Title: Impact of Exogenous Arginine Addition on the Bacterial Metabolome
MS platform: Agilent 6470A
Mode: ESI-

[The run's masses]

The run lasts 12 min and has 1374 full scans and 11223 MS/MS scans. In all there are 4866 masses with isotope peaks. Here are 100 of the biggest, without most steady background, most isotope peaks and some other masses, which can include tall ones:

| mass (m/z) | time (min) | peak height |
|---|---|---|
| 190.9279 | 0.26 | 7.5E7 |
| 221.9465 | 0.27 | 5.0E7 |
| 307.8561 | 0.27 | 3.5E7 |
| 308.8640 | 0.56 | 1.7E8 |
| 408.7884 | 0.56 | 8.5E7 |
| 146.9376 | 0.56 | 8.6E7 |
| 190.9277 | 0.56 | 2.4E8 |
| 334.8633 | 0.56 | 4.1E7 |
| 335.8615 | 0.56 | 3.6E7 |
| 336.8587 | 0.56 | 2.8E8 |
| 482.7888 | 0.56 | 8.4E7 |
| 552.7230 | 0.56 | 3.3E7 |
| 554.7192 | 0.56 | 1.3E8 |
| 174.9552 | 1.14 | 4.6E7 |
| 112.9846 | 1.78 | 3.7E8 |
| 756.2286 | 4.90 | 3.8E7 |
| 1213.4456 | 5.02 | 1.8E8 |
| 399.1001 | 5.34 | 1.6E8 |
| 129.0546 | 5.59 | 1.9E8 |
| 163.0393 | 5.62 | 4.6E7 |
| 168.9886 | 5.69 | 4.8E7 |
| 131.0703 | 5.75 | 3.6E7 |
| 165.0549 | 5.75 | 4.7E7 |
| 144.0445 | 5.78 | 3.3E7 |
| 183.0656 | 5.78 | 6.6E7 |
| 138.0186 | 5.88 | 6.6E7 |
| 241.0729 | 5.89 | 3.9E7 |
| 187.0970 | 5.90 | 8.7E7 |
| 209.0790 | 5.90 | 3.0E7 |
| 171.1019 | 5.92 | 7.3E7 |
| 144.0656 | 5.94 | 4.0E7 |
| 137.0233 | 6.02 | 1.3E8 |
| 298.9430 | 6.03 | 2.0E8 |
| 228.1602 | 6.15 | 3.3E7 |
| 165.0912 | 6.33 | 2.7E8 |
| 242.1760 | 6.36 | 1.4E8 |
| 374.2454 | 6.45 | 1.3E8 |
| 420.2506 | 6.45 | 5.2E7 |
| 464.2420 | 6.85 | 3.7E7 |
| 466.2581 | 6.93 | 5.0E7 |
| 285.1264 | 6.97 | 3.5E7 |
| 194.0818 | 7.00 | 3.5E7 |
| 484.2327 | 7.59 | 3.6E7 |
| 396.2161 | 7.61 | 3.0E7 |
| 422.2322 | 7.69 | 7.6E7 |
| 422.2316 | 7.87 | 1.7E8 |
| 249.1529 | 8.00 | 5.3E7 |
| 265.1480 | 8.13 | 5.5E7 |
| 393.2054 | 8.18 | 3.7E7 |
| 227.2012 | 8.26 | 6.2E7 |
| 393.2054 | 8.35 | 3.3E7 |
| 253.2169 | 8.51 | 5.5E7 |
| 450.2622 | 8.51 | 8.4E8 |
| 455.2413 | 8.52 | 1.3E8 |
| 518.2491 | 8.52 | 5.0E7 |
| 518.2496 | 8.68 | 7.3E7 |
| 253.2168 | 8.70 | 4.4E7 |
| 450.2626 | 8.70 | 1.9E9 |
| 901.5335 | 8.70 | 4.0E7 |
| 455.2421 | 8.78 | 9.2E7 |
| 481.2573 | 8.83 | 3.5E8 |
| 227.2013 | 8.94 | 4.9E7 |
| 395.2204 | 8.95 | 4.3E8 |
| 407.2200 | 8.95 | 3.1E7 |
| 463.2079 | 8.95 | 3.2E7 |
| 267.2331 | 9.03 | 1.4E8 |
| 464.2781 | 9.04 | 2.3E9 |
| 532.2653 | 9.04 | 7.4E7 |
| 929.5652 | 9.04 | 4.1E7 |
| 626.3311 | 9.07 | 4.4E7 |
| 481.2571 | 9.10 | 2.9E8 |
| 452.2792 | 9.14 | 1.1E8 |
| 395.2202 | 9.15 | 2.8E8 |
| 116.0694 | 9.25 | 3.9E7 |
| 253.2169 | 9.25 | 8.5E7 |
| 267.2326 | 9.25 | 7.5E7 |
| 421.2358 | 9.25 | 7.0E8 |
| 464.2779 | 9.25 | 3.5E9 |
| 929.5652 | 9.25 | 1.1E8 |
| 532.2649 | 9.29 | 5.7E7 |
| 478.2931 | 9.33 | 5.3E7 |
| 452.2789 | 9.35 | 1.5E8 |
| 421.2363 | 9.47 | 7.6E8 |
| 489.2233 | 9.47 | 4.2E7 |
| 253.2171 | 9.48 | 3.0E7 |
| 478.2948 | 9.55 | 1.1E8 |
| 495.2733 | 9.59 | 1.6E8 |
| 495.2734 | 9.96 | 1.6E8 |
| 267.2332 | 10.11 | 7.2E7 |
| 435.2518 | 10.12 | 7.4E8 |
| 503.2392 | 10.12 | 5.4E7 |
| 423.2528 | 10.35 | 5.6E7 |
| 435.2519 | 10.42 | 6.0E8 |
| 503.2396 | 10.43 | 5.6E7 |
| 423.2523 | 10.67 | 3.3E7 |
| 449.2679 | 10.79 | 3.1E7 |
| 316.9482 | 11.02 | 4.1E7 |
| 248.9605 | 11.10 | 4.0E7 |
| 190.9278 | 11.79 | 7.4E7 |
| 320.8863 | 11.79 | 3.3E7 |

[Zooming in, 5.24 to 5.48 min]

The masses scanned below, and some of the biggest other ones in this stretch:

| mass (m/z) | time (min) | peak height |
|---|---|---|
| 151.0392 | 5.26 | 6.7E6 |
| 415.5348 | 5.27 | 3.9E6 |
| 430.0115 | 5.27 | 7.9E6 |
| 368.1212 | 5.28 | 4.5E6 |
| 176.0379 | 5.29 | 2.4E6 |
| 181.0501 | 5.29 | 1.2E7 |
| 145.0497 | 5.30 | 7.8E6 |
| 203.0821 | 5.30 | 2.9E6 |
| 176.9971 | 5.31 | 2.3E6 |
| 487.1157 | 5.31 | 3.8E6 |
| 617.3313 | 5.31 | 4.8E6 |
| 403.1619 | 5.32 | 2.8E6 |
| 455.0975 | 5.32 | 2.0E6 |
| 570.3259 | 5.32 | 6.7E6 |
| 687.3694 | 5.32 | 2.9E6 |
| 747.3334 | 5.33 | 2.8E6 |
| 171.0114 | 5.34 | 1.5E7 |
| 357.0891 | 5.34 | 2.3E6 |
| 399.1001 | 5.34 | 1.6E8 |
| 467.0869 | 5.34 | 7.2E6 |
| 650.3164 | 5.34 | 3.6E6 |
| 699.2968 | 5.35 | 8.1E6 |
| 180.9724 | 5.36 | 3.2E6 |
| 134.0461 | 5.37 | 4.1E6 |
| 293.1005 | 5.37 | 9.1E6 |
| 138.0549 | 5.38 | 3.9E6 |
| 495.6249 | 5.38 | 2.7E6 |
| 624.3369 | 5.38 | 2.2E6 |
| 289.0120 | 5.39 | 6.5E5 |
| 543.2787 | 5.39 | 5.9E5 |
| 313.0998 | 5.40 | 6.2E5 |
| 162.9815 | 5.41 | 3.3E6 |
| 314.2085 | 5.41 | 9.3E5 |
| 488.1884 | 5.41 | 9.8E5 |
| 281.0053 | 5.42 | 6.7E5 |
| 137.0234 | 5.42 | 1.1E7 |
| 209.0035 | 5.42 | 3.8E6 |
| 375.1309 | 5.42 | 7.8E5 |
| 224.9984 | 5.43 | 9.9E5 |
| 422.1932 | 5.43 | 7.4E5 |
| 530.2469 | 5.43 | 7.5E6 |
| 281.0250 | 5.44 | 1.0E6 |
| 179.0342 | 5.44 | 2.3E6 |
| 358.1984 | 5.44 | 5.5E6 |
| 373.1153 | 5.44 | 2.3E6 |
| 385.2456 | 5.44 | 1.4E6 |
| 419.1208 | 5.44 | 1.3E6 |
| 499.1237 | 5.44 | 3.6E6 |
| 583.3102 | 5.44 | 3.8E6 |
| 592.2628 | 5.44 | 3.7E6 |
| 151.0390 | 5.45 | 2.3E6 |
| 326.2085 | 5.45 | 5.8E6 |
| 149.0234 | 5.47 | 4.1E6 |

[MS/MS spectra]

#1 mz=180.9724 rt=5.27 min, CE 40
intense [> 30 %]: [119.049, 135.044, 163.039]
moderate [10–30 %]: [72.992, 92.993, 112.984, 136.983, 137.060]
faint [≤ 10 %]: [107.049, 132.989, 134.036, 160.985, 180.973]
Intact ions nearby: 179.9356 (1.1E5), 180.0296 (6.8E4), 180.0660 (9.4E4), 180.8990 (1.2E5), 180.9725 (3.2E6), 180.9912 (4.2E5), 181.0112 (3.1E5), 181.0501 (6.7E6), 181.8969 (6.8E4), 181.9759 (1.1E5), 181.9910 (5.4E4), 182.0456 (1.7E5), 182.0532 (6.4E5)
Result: Likely inorganic or metal-containing ion. This scan alone may not settle the call. Confidence 0.78. The spectrum may be mixed.

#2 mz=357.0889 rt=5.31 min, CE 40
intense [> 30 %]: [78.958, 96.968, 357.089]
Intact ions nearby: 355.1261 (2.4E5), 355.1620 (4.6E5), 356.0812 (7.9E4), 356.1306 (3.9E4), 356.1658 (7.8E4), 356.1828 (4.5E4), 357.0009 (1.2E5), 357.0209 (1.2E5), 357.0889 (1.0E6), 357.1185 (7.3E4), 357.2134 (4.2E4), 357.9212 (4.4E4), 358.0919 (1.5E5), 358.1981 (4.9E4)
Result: Ion formula C11H22N2O7PS-; adduct and structure open. Confidence 0.98.
Annotated peaks: 78.958 O3P-; 96.968 H2O4P-; 357.089 C11H22N2O7PS- precursor

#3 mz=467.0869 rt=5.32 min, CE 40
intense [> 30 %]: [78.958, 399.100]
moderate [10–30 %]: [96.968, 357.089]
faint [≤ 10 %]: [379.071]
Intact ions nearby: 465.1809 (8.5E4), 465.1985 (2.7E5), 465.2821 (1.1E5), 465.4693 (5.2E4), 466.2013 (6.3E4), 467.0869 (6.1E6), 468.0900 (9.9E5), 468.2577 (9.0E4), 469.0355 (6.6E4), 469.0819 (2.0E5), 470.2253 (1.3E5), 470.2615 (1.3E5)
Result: C14H25N2NaO10PS-; most likely C13H25N2O8PS as [M-H+HCOONa]-. No structure assigned. Confidence 0.91. Class: Carboxylic acids and derivatives. Another ion of the same compound would help confirm this.
Annotated peaks: 78.958 O3P-; 96.968 H2O4P-

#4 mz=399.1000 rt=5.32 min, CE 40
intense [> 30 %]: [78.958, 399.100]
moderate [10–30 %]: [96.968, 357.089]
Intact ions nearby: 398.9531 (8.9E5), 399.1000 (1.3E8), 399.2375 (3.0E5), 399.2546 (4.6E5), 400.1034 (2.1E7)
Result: Appears at about the same time as scan 3, and together they fit one molecule, C13H25N2O8PS, as [M-H+HCOONa]- there and [M-H]- here. Tentatively S-acetylphosphopantotheine, CC(=O)SCCNC(=O)CCNC(=O)C(O)C(C)(C)COP(=O)(O)O or a related isomer (C13H25N2O8PS, [M-H]-). Confidence 0.51. Class: Carboxylic acids and derivatives.
Annotated peaks: 78.958 O3P-; 96.968 H2O4P-; 357.089 C11H22N2O7PS- loss of C2H2O; 399.100 C13H24N2O8PS- precursor
Possible structures for C13H25N2O8PS [M-H]- (probability): S-acetylphosphopantotheine, CC(=O)SCCNC(=O)CCNC(=O)C(O)C(C)(C)COP(=O)(O)O: 0.38; other: 0.62

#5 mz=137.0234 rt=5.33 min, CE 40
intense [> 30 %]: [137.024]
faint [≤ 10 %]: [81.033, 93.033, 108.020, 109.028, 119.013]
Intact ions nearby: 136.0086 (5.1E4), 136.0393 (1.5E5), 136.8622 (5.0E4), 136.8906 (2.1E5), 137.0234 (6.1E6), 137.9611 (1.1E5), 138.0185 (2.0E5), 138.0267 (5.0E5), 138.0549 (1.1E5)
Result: Ion formula C7H5O3-; adduct and structure open. Confidence 1.00. Class: Organooxygen compounds.
Annotated peaks: 81.033 C5H5O- loss of C2O2; 93.033 C6H5O- loss of CO2; 109.028 C6H5O2- loss of CO; 137.024 C7H5O3- precursor

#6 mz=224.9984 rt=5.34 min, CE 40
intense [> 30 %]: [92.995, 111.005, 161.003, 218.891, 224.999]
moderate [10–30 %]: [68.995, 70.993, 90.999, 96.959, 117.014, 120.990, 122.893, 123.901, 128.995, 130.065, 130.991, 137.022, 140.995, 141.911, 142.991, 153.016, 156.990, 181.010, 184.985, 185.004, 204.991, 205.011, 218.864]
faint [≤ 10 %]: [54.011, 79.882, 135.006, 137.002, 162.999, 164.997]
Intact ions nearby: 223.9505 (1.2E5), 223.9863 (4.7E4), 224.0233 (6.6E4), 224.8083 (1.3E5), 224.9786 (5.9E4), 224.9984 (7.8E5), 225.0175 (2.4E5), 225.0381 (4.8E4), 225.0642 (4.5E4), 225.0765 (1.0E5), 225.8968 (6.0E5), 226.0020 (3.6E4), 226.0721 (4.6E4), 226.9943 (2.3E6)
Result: Ion formula probably C5H3F6O3-. Confidence 0.75.
Annotated peaks: 68.995 CF3-; 70.993 C3FO-; 90.999 C3HF2O-; 92.995 C3F3-; 111.005 C3H2F3O-; 117.014 C5H3F2O-; 120.990 C4F3O-; 128.995 C3HF4O- loss of C2H2F2O2; 130.991 C3F5- loss of C2H3FO3; 140.995 C4HF4O- loss of CH2F2O2; 142.991 C4F5- loss of CH3FO3; 156.990 C4HF4O2- loss of CH2F2O; 161.003 C4H2F5O- loss of CHFO2; 162.999 C4HF6- loss of CH2O3; 164.997 C3H2F5O2- loss of C2HFO; 181.010 C4H3F6O- loss of CO2; 204.991 C5H2F5O3- loss of HF; 224.999 C5H3F6O3- precursor

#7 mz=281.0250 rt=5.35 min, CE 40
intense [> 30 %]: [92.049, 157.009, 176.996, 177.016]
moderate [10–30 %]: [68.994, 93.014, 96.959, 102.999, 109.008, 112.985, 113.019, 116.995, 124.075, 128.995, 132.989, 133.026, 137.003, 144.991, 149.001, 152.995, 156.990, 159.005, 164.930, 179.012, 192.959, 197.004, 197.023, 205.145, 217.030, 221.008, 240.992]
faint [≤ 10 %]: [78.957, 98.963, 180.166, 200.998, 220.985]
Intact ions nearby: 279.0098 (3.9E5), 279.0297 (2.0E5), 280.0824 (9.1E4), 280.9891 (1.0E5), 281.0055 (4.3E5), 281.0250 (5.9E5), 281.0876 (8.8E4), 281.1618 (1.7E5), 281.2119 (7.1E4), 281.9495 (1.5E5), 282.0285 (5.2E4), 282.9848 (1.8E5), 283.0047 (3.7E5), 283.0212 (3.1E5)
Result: Tentative formulas, best first: C8H13N2O5S2-, score 0.23. The spectrum may be mixed.

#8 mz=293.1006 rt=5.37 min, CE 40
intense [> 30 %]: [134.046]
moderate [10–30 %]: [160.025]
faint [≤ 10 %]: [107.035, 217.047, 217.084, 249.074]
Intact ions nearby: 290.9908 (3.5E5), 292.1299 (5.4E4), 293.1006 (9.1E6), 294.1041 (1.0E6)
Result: C11H13N6O4-; most likely C11H14N6O4 as [M-H]-. No structure assigned. Confidence 0.96. Class: Carboxylic acids and derivatives.
Annotated peaks: 217.047 C8H5N6O2- loss of C3H8O2; 217.084 C9H9N6O- loss of C2H4O3; 249.074 C9H9N6O3- loss of C2H4O
Possible structures for C11H14N6O4 [M-H]- (probability): COC(=O)C(NC(=O)Nc1ncnc2nc[nH]c12)C(C)O (in silico): 0.22; other: 0.78

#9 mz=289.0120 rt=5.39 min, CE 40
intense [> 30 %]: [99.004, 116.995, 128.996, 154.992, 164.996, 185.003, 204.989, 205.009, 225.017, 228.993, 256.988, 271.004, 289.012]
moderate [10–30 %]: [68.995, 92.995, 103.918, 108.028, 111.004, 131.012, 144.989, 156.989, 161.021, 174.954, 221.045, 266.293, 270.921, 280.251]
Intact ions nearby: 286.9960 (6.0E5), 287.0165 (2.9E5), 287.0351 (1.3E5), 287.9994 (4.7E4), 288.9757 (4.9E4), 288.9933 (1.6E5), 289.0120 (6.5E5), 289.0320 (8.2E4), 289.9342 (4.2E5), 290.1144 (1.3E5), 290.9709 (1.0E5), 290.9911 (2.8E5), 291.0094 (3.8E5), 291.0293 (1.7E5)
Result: Ion formula probably C12H5F4O4-. Confidence 0.68.
Annotated peaks: 68.995 CF3-; 92.995 C3F3-; 116.995 C5F3-; 289.012 C12H5F4O4- precursor

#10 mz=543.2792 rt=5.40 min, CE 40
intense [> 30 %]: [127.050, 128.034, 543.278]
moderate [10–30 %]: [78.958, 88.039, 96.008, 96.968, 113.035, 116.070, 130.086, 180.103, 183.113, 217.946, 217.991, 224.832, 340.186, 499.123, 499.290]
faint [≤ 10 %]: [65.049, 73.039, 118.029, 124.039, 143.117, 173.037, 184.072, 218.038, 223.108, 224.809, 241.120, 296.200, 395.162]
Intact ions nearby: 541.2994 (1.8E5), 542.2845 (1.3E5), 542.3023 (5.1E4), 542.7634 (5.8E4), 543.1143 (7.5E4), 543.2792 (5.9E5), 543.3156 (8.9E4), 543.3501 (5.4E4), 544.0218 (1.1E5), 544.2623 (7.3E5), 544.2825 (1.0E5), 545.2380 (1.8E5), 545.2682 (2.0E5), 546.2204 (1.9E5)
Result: Losses from the precursor: CO2 to 499.290.

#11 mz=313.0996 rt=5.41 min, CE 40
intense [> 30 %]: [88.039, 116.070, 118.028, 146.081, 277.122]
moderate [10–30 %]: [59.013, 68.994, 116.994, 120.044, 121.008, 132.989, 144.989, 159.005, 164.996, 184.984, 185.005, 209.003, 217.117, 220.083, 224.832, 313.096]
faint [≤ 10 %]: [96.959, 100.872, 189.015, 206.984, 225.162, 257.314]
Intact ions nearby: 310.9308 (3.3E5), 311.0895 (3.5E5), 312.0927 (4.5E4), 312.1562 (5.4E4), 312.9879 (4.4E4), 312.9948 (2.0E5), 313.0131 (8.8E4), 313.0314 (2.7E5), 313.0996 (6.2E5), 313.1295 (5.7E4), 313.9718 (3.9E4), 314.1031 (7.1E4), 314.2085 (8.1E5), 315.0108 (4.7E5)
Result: Tentative formulas, best first: C11H22ClN2O4S-, score 0.11. Losses from the precursor: HCl to 277.122. The spectrum may be mixed.

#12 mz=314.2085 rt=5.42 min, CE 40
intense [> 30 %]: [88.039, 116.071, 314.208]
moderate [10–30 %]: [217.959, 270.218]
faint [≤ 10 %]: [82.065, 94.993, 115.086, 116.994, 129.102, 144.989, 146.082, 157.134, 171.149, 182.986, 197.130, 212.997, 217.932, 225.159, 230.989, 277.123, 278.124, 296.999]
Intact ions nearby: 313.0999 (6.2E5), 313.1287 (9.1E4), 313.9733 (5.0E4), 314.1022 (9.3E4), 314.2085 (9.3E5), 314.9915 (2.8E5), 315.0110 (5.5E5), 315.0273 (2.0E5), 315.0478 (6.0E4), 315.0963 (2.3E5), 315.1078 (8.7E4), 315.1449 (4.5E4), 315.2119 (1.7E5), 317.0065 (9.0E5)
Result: Ion formula probably C15H28N3O4-. Confidence 0.63.
Annotated peaks: 82.065 C5H8N-; 88.039 C3H6NO2-; 115.086 C5H11N2O-; 116.071 C5H10NO2-; 116.994 C2HN2O4-; 129.102 C6H13N2O-; 146.082 C6H12NO3-; 157.134 C8H17N2O-; 171.149 C9H19N2O-; 197.130 C10H17N2O2-; 225.159 C12H21N2O2- loss of C3H7NO2; 270.218 C14H28N3O2- loss of CO2; 314.208 C15H28N3O4- precursor
Possible structures for C15H29N3O4 [M-H]- (probability): Leu-Leu-Ala, CC(C)CC(N)C(=O)NC(CC(C)C)C(=O)NC(C)C(=O)O: 0.24; CC(C)C(N)C(=O)NC(C(=O)NC(C(=O)O)C(C)C)C(C)C: 0.13; Ile-Ile-Ala, CCC(C)C(N)C(=O)NC(C(=O)NC(C)C(=O)O)C(C)CC: 0.07; Leu-Ile-Ala, CCC(C)C(NC(=O)C(N)CC(C)C)C(=O)NC(C)C(=O)O: 0.04; other: 0.52

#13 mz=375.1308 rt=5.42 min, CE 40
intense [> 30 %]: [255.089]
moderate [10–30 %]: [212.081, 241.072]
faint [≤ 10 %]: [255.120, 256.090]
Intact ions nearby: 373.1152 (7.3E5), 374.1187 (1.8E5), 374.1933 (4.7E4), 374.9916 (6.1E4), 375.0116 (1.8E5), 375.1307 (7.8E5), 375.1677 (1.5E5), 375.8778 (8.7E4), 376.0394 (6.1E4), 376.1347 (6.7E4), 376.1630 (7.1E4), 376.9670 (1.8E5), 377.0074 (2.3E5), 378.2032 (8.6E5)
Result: Likely Riboflavin, Cc1cc2nc3c(=O)[nH]c(=O)nc-3n(CC(O)C(O)C(O)CO)c2cc1C (C17H20N4O6, [M-H]-). Confidence 0.79. Class: Pteridines and derivatives.
Annotated peaks: 212.081 C12H10N3O-
Possible structures for C17H20N4O6 [M-H]- (probability): Riboflavin, Cc1cc2nc3c(=O)[nH]c(=O)nc-3n(CC(O)C(O)C(O)CO)c2cc1C: 0.79; Cc1cc(CC(O)C(O)C(O)CO)c2nc3[nH]c(=O)[nH]c(=O)c3nc2c1C: 0.07; Cc1cc2nc(-c3nnco3)c(=O)n(CC(O)C(O)C(O)CO)c2cc1C: 0.04; other: 0.10

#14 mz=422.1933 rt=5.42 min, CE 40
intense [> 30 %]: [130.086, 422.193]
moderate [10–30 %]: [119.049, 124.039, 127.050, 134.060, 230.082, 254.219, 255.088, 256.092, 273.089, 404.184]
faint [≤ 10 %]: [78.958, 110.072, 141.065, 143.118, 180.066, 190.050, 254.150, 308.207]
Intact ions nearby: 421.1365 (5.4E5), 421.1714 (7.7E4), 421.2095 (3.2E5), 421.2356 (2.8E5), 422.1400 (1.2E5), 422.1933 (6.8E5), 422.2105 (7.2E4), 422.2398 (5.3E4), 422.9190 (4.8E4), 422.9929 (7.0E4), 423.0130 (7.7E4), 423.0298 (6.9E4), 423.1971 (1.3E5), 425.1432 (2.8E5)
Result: C20H28N3O7-; most likely C20H29N3O7 as [M-H]-. No structure assigned. Confidence 0.95. Class: Polypeptides.
Annotated peaks: 110.072 C5H8N3-; 119.049 C8H7O-; 124.039 C6H6NO2-; 127.050 C5H7N2O2-; 130.086 C6H12NO2-; 134.060 C8H8NO-; 141.065 C6H9N2O2-; 143.118 C7H15N2O-; 180.066 C9H10NO3-; 190.050 C10H8NO3-; 230.082 C13H12NO3-; 256.092 C10H14N3O5-; 404.184 C20H26N3O6- loss of H2O; 422.193 C20H28N3O7- precursor

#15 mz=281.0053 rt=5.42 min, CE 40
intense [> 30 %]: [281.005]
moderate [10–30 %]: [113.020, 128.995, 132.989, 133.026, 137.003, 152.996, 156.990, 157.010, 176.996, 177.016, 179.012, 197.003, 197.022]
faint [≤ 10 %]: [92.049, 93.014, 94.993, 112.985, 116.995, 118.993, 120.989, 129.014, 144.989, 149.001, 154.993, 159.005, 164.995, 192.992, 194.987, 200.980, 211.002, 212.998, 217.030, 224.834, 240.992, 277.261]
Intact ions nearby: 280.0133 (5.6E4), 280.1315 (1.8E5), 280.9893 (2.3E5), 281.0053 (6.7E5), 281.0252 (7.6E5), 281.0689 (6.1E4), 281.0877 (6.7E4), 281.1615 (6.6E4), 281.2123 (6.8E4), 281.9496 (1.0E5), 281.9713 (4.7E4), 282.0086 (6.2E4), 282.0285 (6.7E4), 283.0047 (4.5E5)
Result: Ion formula probably C7H6F5O6-. Another ion of the same compound would help confirm this. Confidence 0.78. The spectrum may be mixed.
Annotated peaks: 112.985 C2F3O2-; 116.995 C5F3-; 120.989 C4F3O-; 132.989 C5F3O-; 133.026 C6H4F3-; 154.993 C5F5-; 156.990 C4HF4O2-; 157.010 C4H4F3O3-; 159.005 C4H3F4O2-; 164.995 C6HF4O-; 176.996 C4H2F5O2-; 177.016 C4H5F4O3-; 179.012 C4H4F5O2-; 281.005 C7H6F5O6- precursor

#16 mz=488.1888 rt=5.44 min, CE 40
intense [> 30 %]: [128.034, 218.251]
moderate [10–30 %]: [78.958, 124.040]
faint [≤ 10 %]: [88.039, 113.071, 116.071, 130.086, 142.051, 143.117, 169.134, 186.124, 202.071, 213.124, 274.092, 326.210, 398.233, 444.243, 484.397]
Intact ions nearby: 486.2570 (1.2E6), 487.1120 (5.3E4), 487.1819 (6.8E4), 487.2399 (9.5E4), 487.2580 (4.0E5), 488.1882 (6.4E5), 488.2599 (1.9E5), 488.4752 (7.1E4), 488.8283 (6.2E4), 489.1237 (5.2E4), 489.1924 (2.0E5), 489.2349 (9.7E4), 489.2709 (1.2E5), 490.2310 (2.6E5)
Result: Not annotated.

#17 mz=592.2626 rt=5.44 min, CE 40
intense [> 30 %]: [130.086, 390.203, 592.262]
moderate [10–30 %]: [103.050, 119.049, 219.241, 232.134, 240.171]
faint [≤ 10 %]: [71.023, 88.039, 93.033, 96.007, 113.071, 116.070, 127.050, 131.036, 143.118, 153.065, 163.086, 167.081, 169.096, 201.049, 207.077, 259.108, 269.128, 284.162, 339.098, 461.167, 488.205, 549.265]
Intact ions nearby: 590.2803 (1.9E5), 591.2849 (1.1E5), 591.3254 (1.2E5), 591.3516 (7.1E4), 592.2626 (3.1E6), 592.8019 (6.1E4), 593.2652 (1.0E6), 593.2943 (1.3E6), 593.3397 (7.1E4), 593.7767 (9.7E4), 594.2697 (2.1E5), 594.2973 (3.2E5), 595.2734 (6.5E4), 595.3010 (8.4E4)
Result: C27H38N5O10-; most likely C27H39N5O10 as [M-H]-. No structure assigned. Confidence 0.90. Class: Polypeptides.
Annotated peaks: 71.023 C2H3N2O-; 88.039 C3H6NO2-; 93.033 C6H5O-; 96.007 C4H2NO2-; 103.050 C3H7N2O2-; 113.071 C5H9N2O-; 119.049 C8H7O-; 127.050 C5H7N2O2-; 130.086 C6H12NO2-; 143.118 C7H15N2O-; 153.065 C7H9N2O2-; 163.086 C9H11N2O-; 167.081 C8H11N2O2-; 169.096 C8H13N2O2-; 201.049 C7H9N2O5-; 207.077 C10H11N2O3-; 232.134 C14H18NO2-; 240.171 C12H22N3O2-; 269.128 C16H17N2O2-; 339.098 C18H15N2O5-; 488.205 C24H30N3O8-; 592.262 C27H38N5O10- precursor

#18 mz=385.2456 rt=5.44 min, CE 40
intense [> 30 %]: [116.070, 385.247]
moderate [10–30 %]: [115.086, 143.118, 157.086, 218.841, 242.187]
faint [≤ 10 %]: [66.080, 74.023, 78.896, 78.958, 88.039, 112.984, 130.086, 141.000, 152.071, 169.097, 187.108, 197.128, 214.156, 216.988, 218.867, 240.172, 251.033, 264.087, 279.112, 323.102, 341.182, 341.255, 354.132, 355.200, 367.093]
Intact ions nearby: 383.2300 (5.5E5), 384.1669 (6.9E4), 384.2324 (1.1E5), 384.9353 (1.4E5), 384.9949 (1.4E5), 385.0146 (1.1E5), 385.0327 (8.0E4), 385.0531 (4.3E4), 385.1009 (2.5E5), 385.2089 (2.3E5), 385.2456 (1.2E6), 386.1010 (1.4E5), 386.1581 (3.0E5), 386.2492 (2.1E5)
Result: C18H33N4O5-; most likely C18H34N4O5 as [M-H]-. No structure assigned. Confidence 0.99. Class: Polypeptides.
Annotated peaks: 74.023 C2H4NO2-; 88.039 C3H6NO2-; 115.086 C5H11N2O-; 116.070 C5H10NO2-; 130.086 C6H12NO2-; 143.118 C7H15N2O-; 152.071 C8H10NO2-; 157.086 C8H13O3-; 169.097 C8H13N2O2-; 187.108 C8H15N2O3-; 197.128 C10H17N2O2-; 341.182 C15H25N4O5- loss of C3H8; 341.255 C17H33N4O3- loss of CO2; 355.200 C16H27N4O5- loss of C2H6; 385.247 C18H33N4O5- precursor

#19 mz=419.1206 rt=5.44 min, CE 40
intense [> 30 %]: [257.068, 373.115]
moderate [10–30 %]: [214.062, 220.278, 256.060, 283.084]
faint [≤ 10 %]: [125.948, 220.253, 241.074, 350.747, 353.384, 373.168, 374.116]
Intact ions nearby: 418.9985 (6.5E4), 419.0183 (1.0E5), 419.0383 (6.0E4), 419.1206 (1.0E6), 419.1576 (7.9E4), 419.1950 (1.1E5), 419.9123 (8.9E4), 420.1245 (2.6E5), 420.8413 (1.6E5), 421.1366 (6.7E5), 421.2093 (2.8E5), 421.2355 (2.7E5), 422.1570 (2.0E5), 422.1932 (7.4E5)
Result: Ion formula C18H19N4O8-; adduct and structure open. Another ion of the same compound would help confirm this. Confidence 0.92.
Annotated peaks: 256.060 C14H10NO4-; 257.068 C12H9N4O3-; 283.084 C14H11N4O3-; 373.115 C17H17N4O6- loss of CH2O2

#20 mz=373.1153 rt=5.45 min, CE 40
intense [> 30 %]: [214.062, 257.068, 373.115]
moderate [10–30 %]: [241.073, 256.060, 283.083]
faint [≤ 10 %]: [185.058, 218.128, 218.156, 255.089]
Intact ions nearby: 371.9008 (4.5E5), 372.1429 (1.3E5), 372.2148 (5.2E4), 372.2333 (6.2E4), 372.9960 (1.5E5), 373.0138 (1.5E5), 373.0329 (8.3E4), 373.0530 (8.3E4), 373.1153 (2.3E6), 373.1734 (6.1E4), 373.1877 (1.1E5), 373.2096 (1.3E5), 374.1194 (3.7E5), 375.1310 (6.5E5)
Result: Comes out with scan 19, whose fragments include this mass, so it may be a piece broken off in the ion source. Going by this scan only: C17H17N4O6-; most likely C17H18N4O6 as [M-H]-. No structure assigned. Confidence 0.91.
Annotated peaks: 185.058 C12H9O2-; 214.062 C11H8N3O2-; 241.073 C12H9N4O2-; 255.089 C13H11N4O2-; 256.060 C14H10NO4-; 257.068 C12H9N4O3-; 283.083 C14H11N4O3- loss of C3H6O3; 373.115 C17H17N4O6- precursor

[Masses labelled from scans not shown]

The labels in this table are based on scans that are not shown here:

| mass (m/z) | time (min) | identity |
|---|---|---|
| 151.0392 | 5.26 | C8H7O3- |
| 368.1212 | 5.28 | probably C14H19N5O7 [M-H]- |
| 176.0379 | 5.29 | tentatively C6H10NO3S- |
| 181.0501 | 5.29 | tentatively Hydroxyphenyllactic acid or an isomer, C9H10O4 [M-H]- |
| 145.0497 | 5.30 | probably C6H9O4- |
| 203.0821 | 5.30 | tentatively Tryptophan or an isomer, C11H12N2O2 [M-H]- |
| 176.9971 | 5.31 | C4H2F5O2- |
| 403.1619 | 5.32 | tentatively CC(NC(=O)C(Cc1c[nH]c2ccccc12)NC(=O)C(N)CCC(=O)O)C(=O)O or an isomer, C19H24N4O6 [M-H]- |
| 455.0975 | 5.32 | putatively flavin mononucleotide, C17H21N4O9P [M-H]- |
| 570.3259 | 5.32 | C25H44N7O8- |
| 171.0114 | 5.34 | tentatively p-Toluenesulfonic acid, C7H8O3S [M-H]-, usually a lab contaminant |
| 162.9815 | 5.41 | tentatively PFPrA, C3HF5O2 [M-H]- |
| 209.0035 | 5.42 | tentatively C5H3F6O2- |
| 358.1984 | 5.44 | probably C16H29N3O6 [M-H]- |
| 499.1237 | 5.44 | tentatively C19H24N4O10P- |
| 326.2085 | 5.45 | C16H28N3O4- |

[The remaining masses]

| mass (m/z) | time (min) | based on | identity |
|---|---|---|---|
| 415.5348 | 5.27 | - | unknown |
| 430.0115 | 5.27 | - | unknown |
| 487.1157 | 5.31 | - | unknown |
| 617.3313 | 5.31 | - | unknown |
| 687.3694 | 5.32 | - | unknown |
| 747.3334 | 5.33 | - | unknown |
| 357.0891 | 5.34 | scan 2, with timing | C11H22N2O7PS-, probably an in-source fragment of the molecule that gives 399.1001 (tentatively S-acetylphosphopantotheine or an isomer) |
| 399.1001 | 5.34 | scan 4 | tentatively S-acetylphosphopantotheine or an isomer, C13H25N2O8PS [M-H]- |
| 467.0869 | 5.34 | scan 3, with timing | probably [M-H+HCOONa]- of the molecule that gives 399.1001 (tentatively S-acetylphosphopantotheine or an isomer) |
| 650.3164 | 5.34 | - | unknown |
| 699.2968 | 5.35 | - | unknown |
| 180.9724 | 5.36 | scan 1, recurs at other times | probably an inorganic or metal-containing ion (perhaps background, or a peak's tail) |
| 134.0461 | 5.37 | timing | probably an in-source fragment of the molecule that gives 293.1005 (C11H14N6O4) |
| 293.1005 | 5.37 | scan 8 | probably C11H14N6O4 [M-H]- |
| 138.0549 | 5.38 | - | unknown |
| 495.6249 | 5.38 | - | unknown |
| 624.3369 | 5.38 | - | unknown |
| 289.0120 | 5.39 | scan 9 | tentatively C12H5F4O4- |
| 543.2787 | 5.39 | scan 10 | unknown |
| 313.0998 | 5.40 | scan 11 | unknown |
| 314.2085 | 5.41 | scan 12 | tentatively C15H28N3O4- |
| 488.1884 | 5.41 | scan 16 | unknown |
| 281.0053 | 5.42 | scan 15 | tentatively C7H6F5O6- (the spectrum may be mixed) |
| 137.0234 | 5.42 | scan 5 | C7H5O3- |
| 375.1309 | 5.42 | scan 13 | likely Riboflavin, C17H20N4O6 [M-H]- |
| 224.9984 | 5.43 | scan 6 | tentatively C5H3F6O3- |
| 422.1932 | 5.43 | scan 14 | probably C20H29N3O7 [M-H]- |
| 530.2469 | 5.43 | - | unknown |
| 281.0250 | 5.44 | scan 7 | unknown |
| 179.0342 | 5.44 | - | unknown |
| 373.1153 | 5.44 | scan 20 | probably C17H18N4O6 [M-H]- |
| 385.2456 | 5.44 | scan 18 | probably C18H34N4O5 [M-H]- |
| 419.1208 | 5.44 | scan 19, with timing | probably [M+HCOO]- of the molecule that gives 373.1153 (C17H18N4O6) |
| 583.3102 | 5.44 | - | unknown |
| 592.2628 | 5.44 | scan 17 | probably C27H39N5O10 [M-H]- |
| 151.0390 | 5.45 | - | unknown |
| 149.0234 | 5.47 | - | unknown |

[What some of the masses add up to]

- At 5.34 min, 3 masses probably come from one molecule, tentatively S-acetylphosphopantotheine or an isomer (C13H25N2O8PS): 399.1001 [M-H]-, 467.0869 [M-H+HCOONa]- and 357.0891 fragment.
- At 5.37 min, 2 masses probably come from one molecule, C11H14N6O4: 293.1005 [M-H]- and 134.0461 fragment.
- At 5.44 min, 2 masses probably come from one molecule, C17H18N4O6: 373.1153 [M-H]- and 419.1208 [M+HCOO]-.